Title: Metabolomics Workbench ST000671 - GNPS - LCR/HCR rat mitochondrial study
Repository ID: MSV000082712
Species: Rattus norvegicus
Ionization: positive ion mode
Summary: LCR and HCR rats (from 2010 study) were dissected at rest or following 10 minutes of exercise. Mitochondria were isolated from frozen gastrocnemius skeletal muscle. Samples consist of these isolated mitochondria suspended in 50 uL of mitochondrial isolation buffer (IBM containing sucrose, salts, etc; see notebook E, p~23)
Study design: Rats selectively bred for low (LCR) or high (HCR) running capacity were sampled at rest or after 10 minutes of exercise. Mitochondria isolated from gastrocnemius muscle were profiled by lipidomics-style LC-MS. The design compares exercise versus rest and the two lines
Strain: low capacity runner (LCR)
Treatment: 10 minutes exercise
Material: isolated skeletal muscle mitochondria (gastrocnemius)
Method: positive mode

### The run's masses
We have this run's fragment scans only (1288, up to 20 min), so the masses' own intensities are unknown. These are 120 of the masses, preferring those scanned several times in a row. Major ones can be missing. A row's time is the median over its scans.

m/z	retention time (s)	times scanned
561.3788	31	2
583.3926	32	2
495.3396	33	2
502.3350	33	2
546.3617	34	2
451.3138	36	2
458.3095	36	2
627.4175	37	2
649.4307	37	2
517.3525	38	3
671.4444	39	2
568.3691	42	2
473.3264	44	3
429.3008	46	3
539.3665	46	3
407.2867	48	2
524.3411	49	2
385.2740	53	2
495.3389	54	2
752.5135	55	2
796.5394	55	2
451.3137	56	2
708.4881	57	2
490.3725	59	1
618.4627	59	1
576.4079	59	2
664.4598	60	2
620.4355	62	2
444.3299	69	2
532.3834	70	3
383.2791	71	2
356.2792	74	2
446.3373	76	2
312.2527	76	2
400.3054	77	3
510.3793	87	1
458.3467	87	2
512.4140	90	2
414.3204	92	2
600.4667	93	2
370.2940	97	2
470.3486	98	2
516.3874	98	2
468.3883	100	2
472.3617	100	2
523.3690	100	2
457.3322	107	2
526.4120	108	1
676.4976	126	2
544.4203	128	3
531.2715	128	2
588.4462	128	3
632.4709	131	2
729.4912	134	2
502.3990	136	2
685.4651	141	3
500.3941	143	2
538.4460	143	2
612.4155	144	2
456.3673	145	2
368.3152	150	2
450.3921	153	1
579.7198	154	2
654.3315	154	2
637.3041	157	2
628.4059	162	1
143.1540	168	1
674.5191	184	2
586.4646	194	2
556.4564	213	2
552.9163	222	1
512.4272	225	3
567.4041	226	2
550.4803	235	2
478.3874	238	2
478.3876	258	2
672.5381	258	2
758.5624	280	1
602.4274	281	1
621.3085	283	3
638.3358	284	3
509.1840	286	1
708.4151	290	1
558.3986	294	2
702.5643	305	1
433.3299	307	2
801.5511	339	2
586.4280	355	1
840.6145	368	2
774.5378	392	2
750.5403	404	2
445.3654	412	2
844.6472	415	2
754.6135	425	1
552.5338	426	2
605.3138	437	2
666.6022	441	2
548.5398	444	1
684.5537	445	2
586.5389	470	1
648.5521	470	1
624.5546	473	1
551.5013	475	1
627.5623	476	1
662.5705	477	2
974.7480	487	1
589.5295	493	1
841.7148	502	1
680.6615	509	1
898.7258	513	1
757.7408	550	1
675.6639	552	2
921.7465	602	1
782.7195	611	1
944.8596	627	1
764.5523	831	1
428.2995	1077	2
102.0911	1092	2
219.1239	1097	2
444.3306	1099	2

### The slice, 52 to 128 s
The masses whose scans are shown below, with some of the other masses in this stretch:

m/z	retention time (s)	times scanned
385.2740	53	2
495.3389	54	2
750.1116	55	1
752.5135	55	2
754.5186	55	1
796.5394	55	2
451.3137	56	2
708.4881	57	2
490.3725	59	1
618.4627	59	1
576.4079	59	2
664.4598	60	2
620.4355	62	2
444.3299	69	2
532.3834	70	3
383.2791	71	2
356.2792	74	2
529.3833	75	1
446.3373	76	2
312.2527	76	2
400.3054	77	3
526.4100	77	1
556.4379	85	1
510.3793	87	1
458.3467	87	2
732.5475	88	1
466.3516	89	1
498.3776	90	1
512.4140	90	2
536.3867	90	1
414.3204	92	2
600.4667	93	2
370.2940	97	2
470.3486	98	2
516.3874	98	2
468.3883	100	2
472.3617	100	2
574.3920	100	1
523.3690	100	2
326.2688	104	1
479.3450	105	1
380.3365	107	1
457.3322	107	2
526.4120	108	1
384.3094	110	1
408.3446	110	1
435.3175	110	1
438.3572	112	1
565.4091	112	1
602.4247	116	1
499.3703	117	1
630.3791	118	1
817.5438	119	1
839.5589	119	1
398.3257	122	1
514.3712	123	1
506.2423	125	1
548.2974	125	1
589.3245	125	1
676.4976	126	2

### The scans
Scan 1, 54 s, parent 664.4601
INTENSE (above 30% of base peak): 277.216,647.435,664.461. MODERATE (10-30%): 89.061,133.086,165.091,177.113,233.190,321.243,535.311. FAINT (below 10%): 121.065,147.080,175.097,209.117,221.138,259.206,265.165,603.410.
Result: C34H66NO11+; most likely C34H62O11 as [M+NH4]+. No structure assigned. Estimated probability 0.94. Likely class: Benzene and substituted derivatives.
Peaks: 664.461 = C34H66NO11+ precursor; 647.435 = C34H63O11+ loss of NH3; 603.410 = C32H59O10+ loss of C2H7NO; 535.311 = C26H47O11+; 321.243 = C20H33O3+; 277.216 = C18H29O2+; 265.165 = C12H25O6+; 259.206 = C18H27O+; 233.190 = C16H25O+; 221.138 = C10H21O5+; 209.117 = C12H17O3+; 177.113 = C8H17O4+; 175.097 = C8H15O4+; 165.091 = C10H13O2+; 147.080 = C10H11O+; 133.086 = C6H13O3+; 121.065 = C8H9O+
Chance of each structure for C34H62O11 [M+NH4]+: Oxtoxynol-10, CC(C)(C)CC(C)(C)c1ccc(OCCOCCOCCOCCOCCOCCOCCOCCOCCOCCO)cc1 48%; other 52%

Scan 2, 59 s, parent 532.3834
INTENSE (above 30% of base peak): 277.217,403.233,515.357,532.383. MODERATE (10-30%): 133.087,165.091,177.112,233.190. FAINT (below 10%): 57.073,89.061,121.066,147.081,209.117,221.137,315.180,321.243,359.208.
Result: C28H54NO8+; most likely C28H50O8 as [M+NH4]+. No structure assigned. Estimated probability 0.99. Likely class: Benzene and substituted derivatives.
Peaks: 532.383 = C28H54NO8+ precursor; 515.357 = C28H51O8+ loss of NH3; 403.233 = C20H35O8+; 277.217 = C18H29O2+; 233.190 = C16H25O+; 209.117 = C12H17O3+; 165.091 = C10H13O2+; 147.081 = C10H11O+; 121.066 = C8H9O+
Chance of each structure for C28H50O8 [M+NH4]+: CC(C)(C)CC(C)(C)c1ccc(OCCOCCOCCOCCOCCOCCOCCO)cc1 58%; CCCCCC(C)(C)c1ccc(OCCOCCOCCOCCOCCOCCOCCO)cc1 3%; other 39%

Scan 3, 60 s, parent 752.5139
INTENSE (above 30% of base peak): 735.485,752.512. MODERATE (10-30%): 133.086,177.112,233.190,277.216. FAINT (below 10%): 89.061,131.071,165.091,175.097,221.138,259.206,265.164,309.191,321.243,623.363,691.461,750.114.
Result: C38H74NO13+; most likely C38H70O13 as [M+NH4]+. No structure assigned. Estimated probability 0.96.
Peaks: 752.512 = C38H74NO13+ precursor; 735.485 = C38H71O13+ loss of NH3; 691.461 = C36H67O12+ loss of C2H7NO; 623.363 = C30H55O13+; 321.243 = C20H33O3+; 309.191 = C14H29O7+; 277.216 = C18H29O2+; 265.164 = C12H25O6+; 259.206 = C18H27O+; 233.190 = C16H25O+; 221.138 = C10H21O5+; 177.112 = C8H17O4+; 175.097 = C8H15O4+; 165.091 = C10H13O2+; 133.086 = C6H13O3+; 131.071 = C6H11O3+
Chance of each structure for C38H70O13 [M+NH4]+: CC(C)(C)CC(C)(C)c1ccc(OCCOCCOCCOCCOCCOCCOCCOCCOCCOCCOCCOCCO)cc1 48%; CCCCCCCCc1ccc(OCCOCCOCCOCCOCCOCCOCCOCCOCCOCCOCCOCCO)cc1 7%; other 45%

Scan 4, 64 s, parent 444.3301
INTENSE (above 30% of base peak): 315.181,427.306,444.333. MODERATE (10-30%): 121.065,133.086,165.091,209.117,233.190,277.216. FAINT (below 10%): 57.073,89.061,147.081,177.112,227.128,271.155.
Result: C24H46NO6+; most likely C24H42O6 as [M+NH4]+. No structure assigned. Estimated probability 0.98. Likely class: Benzene and substituted derivatives.
Peaks: 444.333 = C24H46NO6+ precursor; 427.306 = C24H43O6+ loss of NH3; 315.181 = C16H27O6+; 233.190 = C16H25O+; 209.117 = C12H17O3+; 165.091 = C10H13O2+; 121.065 = C8H9O+
Chance of each structure for C24H42O6 [M+NH4]+: CC(C)(C)CC(C)(C)c1ccc(OCCOCCOCCOCCOCCO)cc1 59%; CCCCCC(C)(C)c1ccc(OCCOCCOCCOCCOCCO)cc1 5%; other 36%

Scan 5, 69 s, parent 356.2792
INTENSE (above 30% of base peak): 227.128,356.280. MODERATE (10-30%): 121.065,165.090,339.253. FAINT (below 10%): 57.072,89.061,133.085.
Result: Ion formula C20H38NO4+; adduct and structure open. Estimated probability 1.00. Likely class: Benzene and substituted derivatives.
Peaks: 356.280 = C20H38NO4+ precursor; 339.253 = C20H35O4+ loss of NH3; 227.128 = C12H19O4+; 165.090 = C10H13O2+; 121.065 = C8H9O+

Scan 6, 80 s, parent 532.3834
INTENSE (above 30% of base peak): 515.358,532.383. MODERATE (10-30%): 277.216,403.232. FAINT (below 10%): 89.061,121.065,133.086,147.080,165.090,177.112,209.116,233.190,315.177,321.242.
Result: C28H54NO8+; most likely C28H50O8 as [M+NH4]+. No structure assigned. Estimated probability 0.99. Likely class: Benzene and substituted derivatives.
Peaks: 532.383 = C28H54NO8+ precursor; 515.358 = C28H51O8+ loss of NH3; 403.232 = C20H35O8+; 277.216 = C18H29O2+; 233.190 = C16H25O+; 121.065 = C8H9O+
Chance of each structure for C28H50O8 [M+NH4]+: CC(C)(C)CC(C)(C)c1ccc(OCCOCCOCCOCCOCCOCCOCCO)cc1 59%; CCCCCC(C)(C)c1ccc(OCCOCCOCCOCCOCCOCCOCCO)cc1 3%; other 38%

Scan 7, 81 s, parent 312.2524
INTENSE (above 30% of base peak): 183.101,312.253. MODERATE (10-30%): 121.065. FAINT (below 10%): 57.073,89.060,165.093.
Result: Ion formula C18H34NO3+; adduct and structure open. Estimated probability 0.98.
Peaks: 312.253 = C18H34NO3+ precursor; 183.101 = C10H15O3+; 121.065 = C8H9O+

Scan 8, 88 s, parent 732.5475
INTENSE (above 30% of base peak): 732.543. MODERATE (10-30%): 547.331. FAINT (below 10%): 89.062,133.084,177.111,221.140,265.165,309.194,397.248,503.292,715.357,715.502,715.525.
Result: C36H78NO13+; most likely C36H74O13 as [M+NH4]+. No structure assigned. Estimated probability 0.85. Likely class: Organooxygen compounds.
Peaks: 732.543 = C36H78NO13+ precursor; 715.525 = C36H75O13+ loss of NH3; 547.331 = C24H51O13+; 265.165 = C12H25O6+; 221.140 = C10H21O5+; 177.111 = C8H17O4+
Chance of each structure for C36H74O13 [M+NH4]+: CCCCCCCCCCCCOCCOCCOCCOCCOCCOCCOCCOCCOCCOCCOCCOCCO 35%; CCCCCCCCCCC(C)OCCOCCOCCOCCOCCOCCOCCOCCOCCOCCOCCOCCO (in silico) 4%; other 61%

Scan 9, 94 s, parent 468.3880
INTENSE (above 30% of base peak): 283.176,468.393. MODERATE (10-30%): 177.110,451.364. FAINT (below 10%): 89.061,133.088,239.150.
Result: C24H54NO7+; most likely C24H50O7 as [M+NH4]+. No structure assigned. Estimated probability 0.98. Likely class: Organooxygen compounds.
Peaks: 468.393 = C24H54NO7+ precursor; 451.364 = C24H51O7+ loss of NH3; 283.176 = C12H27O7+; 239.150 = C10H23O6+
Chance of each structure for C24H50O7 [M+NH4]+: Hexaethylene glycol monododecyl ether, CCCCCCCCCCCCOCCOCCOCCOCCOCCOCCO 45%; CCCCCCCCCCC(C)OCCOCCOCCOCCOCCOCCO (in silico) 4%; CCCCCCCC(CCCC)OCCOCCOCCOCCOCCOCCO 3%; other 48%

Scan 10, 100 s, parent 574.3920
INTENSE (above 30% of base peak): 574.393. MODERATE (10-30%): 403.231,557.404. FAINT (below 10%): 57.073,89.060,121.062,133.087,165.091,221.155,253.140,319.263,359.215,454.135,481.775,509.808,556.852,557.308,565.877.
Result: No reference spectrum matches. No confident formula. Fragments with one fitting formula: 133.087 C6H13O3+, 89.060 C4H9O2+.

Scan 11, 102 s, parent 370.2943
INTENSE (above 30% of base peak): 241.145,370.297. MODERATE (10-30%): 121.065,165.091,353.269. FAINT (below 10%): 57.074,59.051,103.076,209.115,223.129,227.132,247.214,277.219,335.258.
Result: Likely COCCOCCOCCOc1ccc(C(C)(C)CC(C)(C)C)cc1 (C21H36O4, [M+NH4]+). Estimated probability 0.74.
Peaks: 370.297 = C21H40NO4+ precursor; 353.269 = C21H37O4+ loss of NH3; 241.145 = C13H21O4+ (*c1ccc(OCCOCCOCCOC)cc1); 165.091 = C10H13O2+; 121.065 = C8H9O+; 103.076 = C5H11O2+ (*CCOCCOC)
Chance of each structure for C21H36O4 [M+NH4]+: COCCOCCOCCOc1ccc(C(C)(C)CC(C)(C)C)cc1 74%; other 26%

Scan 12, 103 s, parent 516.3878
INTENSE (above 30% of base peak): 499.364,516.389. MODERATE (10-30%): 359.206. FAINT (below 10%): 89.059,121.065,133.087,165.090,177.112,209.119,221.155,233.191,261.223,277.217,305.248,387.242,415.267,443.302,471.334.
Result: C28H54NO7+; most likely C28H50O7 as [M+NH4]+. No structure assigned. Estimated probability 0.93. Likely class: Benzene and substituted derivatives.
Peaks: 516.389 = C28H54NO7+ precursor; 499.364 = C28H51O7+ loss of NH3; 471.334 = C26H47O7+ loss of C2H7N; 443.302 = C24H43O7+ loss of C4H11N; 415.267 = C22H39O7+; 359.206 = C18H31O7+; 277.217 = C18H29O2+; 261.223 = C18H29O+; 233.191 = C16H25O+; 165.090 = C10H13O2+; 121.065 = C8H9O+
Chance of each structure for C28H50O7 [M+NH4]+: CCCCCCCCCCc1ccc(OCCOCCOCCOCCOCCOCCO)cc1 8%; CCCCCCCC(C)(C)c1ccc(OCCOCCOCCOCCOCCOCCO)cc1 (in silico) 3%; other 89%

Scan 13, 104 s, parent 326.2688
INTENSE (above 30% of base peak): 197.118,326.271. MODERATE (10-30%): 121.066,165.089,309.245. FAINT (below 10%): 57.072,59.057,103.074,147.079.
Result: Ion formula probably C19H36NO3+. This scan alone may not settle the call. Estimated probability 0.51.
Peaks: 326.271 = C19H36NO3+ precursor; 309.245 = C19H33O3+ loss of NH3; 197.118 = C11H17O3+

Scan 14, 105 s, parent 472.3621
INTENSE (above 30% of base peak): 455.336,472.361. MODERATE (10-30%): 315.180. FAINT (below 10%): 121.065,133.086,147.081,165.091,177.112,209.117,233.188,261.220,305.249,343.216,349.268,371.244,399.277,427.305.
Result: C26H50NO6+; most likely C26H46O6 as [M+NH4]+. No structure assigned. Estimated probability 0.95.
Peaks: 472.361 = C26H50NO6+ precursor; 455.336 = C26H47O6+ loss of NH3; 371.244 = C20H35O6+; 315.180 = C16H27O6+; 209.117 = C12H17O3+; 165.091 = C10H13O2+; 121.065 = C8H9O+

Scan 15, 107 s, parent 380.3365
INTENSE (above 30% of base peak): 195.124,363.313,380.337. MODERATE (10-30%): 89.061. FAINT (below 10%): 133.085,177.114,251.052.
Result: Likely 3,6,9,12-Tetraoxatetracosan-1-ol, CCCCCCCCCCCCOCCOCCOCCOCCO or a close isomer (C20H42O5, [M+NH4]+). Estimated probability 0.79. Likely class: Organooxygen compounds.
Peaks: 380.337 = C20H46NO5+ precursor; 363.313 = C20H43O5+ loss of NH3; 195.124 = C8H19O5+

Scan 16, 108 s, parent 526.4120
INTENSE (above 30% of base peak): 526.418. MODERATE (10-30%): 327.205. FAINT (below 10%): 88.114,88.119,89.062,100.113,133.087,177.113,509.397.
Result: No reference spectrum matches. No confident formula. Fragments with one fitting formula: 133.087 C6H13O3+, 100.113 C6H14N+. Often a marker: 133.087 (polyethylene glycol unit); isomers are possible.

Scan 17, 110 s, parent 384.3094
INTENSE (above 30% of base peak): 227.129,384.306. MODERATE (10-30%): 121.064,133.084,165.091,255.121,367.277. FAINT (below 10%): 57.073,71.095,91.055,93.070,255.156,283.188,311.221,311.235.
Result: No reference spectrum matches. Formula candidates: C22H42NO4+, score 0.54. Top candidate: [M+H]+ of C22H41NO4. Under C22H42NO4+: assigned product ions: 311.221 C18H31O4+, 227.129 C12H19O4+, 165.091 C10H13O2+, 121.064 C8H9O+.

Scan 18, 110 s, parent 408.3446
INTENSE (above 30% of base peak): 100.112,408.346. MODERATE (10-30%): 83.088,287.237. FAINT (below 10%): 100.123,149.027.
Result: Ion formula probably C25H46NO3+. This scan alone may not settle the call.

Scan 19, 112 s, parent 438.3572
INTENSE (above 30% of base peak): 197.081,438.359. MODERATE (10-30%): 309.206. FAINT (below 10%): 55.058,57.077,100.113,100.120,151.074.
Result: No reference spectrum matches. Formula candidates: C26H48NO4+, score 0.50. Top candidate: [M+H]+ of C26H47NO4. Under C26H48NO4+: peaks explained: 309.206 C18H29O4+, 197.081 C10H13O4+, 100.113 C6H14N+.

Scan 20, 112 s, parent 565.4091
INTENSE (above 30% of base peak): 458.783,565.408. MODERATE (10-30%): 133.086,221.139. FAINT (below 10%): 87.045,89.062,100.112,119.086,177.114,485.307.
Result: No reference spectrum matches. No confident formula. Fragments with one fitting formula: 119.086 C9H11+, 100.112 C6H14N+, 87.045 C4H7O2+.

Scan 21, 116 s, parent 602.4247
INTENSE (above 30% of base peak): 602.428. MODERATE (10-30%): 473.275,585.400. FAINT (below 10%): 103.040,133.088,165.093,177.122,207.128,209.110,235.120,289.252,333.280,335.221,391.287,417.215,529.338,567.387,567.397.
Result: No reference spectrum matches. No confident formula. Losses from the precursor: NH3 to 585.400, H2O + NH3 to 567.387. Fragments with one fitting formula: 103.040 C4H7O3+.

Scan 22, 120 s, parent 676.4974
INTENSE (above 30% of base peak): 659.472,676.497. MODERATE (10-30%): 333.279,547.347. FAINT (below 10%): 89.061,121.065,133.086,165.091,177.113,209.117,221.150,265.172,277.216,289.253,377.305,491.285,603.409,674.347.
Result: C36H70NO10+; most likely C36H66O10 as [M+NH4]+. No structure assigned. Estimated probability 0.89.
Peaks: 676.497 = C36H70NO10+ precursor; 659.472 = C36H67O10+ loss of NH3; 603.409 = C32H59O10+ loss of C4H11N; 547.347 = C28H51O10+; 491.285 = C24H43O10+; 333.279 = C22H37O2+; 289.253 = C20H33O+; 277.216 = C18H29O2+; 165.091 = C10H13O2+

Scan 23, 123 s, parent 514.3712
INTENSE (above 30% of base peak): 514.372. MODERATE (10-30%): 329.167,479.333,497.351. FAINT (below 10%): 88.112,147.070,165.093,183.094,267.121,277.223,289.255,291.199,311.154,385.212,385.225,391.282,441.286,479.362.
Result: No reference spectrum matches. No confident formula. Losses from the precursor: H2O + NH3 to 479.333. Fragments with one fitting formula: 88.112 C5H14N+.

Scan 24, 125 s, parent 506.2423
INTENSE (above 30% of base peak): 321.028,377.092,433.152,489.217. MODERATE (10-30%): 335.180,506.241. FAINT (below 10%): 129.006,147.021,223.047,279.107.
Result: C23H42NO7P2+; most likely C23H38O7P2 as [M+NH4]+. No structure assigned. Estimated probability 0.81.
Peaks: 506.241 = C23H42NO7P2+ precursor; 489.217 = C23H39O7P2+ loss of NH3; 433.152 = C19H31O7P2+ loss of C4H11N; 377.092 = C15H23O7P2+; 321.028 = C11H15O7P2+; 147.021 = C5H8O3P+
Chance of each structure for C23H38O7P2 [M+NH4]+: CC(C)(C)c1cc(C(C)(C)C)c(OP2OCC3(CO2)COP(=O)(O)OC3)c(C(C)(C)C)c1 (in silico) 18%; other 82%

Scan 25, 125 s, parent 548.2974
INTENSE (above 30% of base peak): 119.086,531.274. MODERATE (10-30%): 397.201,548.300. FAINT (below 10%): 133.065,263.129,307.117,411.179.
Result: C33H42NO6+; most likely C33H38O6 as [M+NH4]+. No structure assigned. Estimated probability 0.90.
Peaks: 548.300 = C33H42NO6+ precursor; 531.274 = C33H39O6+ loss of NH3; 411.179 = C24H27O6+; 397.201 = C24H29O5+; 263.129 = C15H19O4+; 133.065 = C9H9O+; 119.086 = C9H11+

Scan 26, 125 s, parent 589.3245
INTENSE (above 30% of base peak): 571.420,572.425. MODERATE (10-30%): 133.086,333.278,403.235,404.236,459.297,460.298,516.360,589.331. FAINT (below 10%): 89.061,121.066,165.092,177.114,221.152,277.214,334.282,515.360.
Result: Ion formula probably C35H45N2O6+. Another ion of the same compound would help confirm this.

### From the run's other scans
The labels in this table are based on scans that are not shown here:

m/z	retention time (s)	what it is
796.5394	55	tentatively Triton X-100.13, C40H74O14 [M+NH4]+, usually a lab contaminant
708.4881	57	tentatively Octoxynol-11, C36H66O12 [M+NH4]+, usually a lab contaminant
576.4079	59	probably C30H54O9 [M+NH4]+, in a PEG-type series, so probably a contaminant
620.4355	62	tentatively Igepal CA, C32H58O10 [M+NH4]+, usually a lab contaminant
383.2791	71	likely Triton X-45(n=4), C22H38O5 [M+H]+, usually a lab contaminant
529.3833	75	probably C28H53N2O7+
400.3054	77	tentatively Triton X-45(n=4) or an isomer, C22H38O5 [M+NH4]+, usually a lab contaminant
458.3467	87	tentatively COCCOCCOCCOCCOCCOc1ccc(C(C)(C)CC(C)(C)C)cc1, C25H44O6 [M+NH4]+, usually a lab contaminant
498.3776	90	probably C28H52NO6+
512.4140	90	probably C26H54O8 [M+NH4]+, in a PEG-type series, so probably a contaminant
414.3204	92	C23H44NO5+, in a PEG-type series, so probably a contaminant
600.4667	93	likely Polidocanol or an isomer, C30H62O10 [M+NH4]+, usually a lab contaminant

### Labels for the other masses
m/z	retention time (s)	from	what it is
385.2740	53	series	probably a PEG-type polymer or detergent, in a series with steps of C2H4O
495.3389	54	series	probably a PEG-type polymer or detergent, in a series with steps of C2H4O
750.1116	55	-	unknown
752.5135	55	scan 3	probably C38H70O13 [M+NH4]+, in a PEG-type series, so probably a contaminant
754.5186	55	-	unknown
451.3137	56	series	probably a PEG-type polymer or detergent, in a series with steps of C2H4O
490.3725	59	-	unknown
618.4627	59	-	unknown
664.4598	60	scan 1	probably C34H62O11 [M+NH4]+, in a PEG-type series, so probably a contaminant
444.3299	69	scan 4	probably C24H42O6 [M+NH4]+
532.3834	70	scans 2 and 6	probably C28H50O8 [M+NH4]+, in a PEG-type series, so probably a contaminant
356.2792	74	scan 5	C20H38NO4+
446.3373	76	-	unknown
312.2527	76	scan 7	C18H34NO3+
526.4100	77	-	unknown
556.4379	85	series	probably a PEG-type polymer or detergent, in a series with steps of C2H4O
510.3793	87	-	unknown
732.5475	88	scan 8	probably C36H74O13 [M+NH4]+, in a PEG-type series, so probably a contaminant
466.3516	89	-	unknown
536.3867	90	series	probably a PEG-type polymer or detergent, in a series with steps of C2H4O
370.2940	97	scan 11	likely COCCOCCOCCOc1ccc(C(C)(C)CC(C)(C)C)cc1, C21H36O4 [M+NH4]+, usually a lab contaminant
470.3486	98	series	probably a PEG-type polymer or detergent, in a series with steps of C2H4O
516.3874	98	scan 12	probably C28H50O7 [M+NH4]+
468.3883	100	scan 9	probably C24H50O7 [M+NH4]+, in a PEG-type series, so probably a contaminant
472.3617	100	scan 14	probably C26H46O6 [M+NH4]+
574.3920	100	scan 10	unknown
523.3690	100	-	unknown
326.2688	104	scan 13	tentatively C19H36NO3+, in a PEG-type series, so probably a contaminant
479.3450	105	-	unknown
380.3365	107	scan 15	likely 3,6,9,12-Tetraoxatetracosan-1-ol or an isomer, C20H42O5 [M+NH4]+, usually a lab contaminant
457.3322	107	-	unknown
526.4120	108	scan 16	unknown
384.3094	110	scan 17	unknown
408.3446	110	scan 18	tentatively C25H46NO3+
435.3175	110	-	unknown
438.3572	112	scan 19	unknown
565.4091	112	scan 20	unknown
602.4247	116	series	probably a PEG-type polymer or detergent, in a series with steps of C2H4O
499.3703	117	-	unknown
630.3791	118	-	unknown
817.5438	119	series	probably a PEG-type polymer or detergent, in a series with steps of C2H4O
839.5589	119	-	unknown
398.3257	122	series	probably a PEG-type polymer or detergent, in a series with steps of C2H4O
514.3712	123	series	probably a PEG-type polymer or detergent, in a series with steps of C2H4O
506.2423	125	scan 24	probably C23H38O7P2 [M+NH4]+
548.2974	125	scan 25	probably C33H38O6 [M+NH4]+
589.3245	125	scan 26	tentatively C35H45N2O6+
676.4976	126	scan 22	probably C36H66O10 [M+NH4]+, in a PEG-type series, so probably a contaminant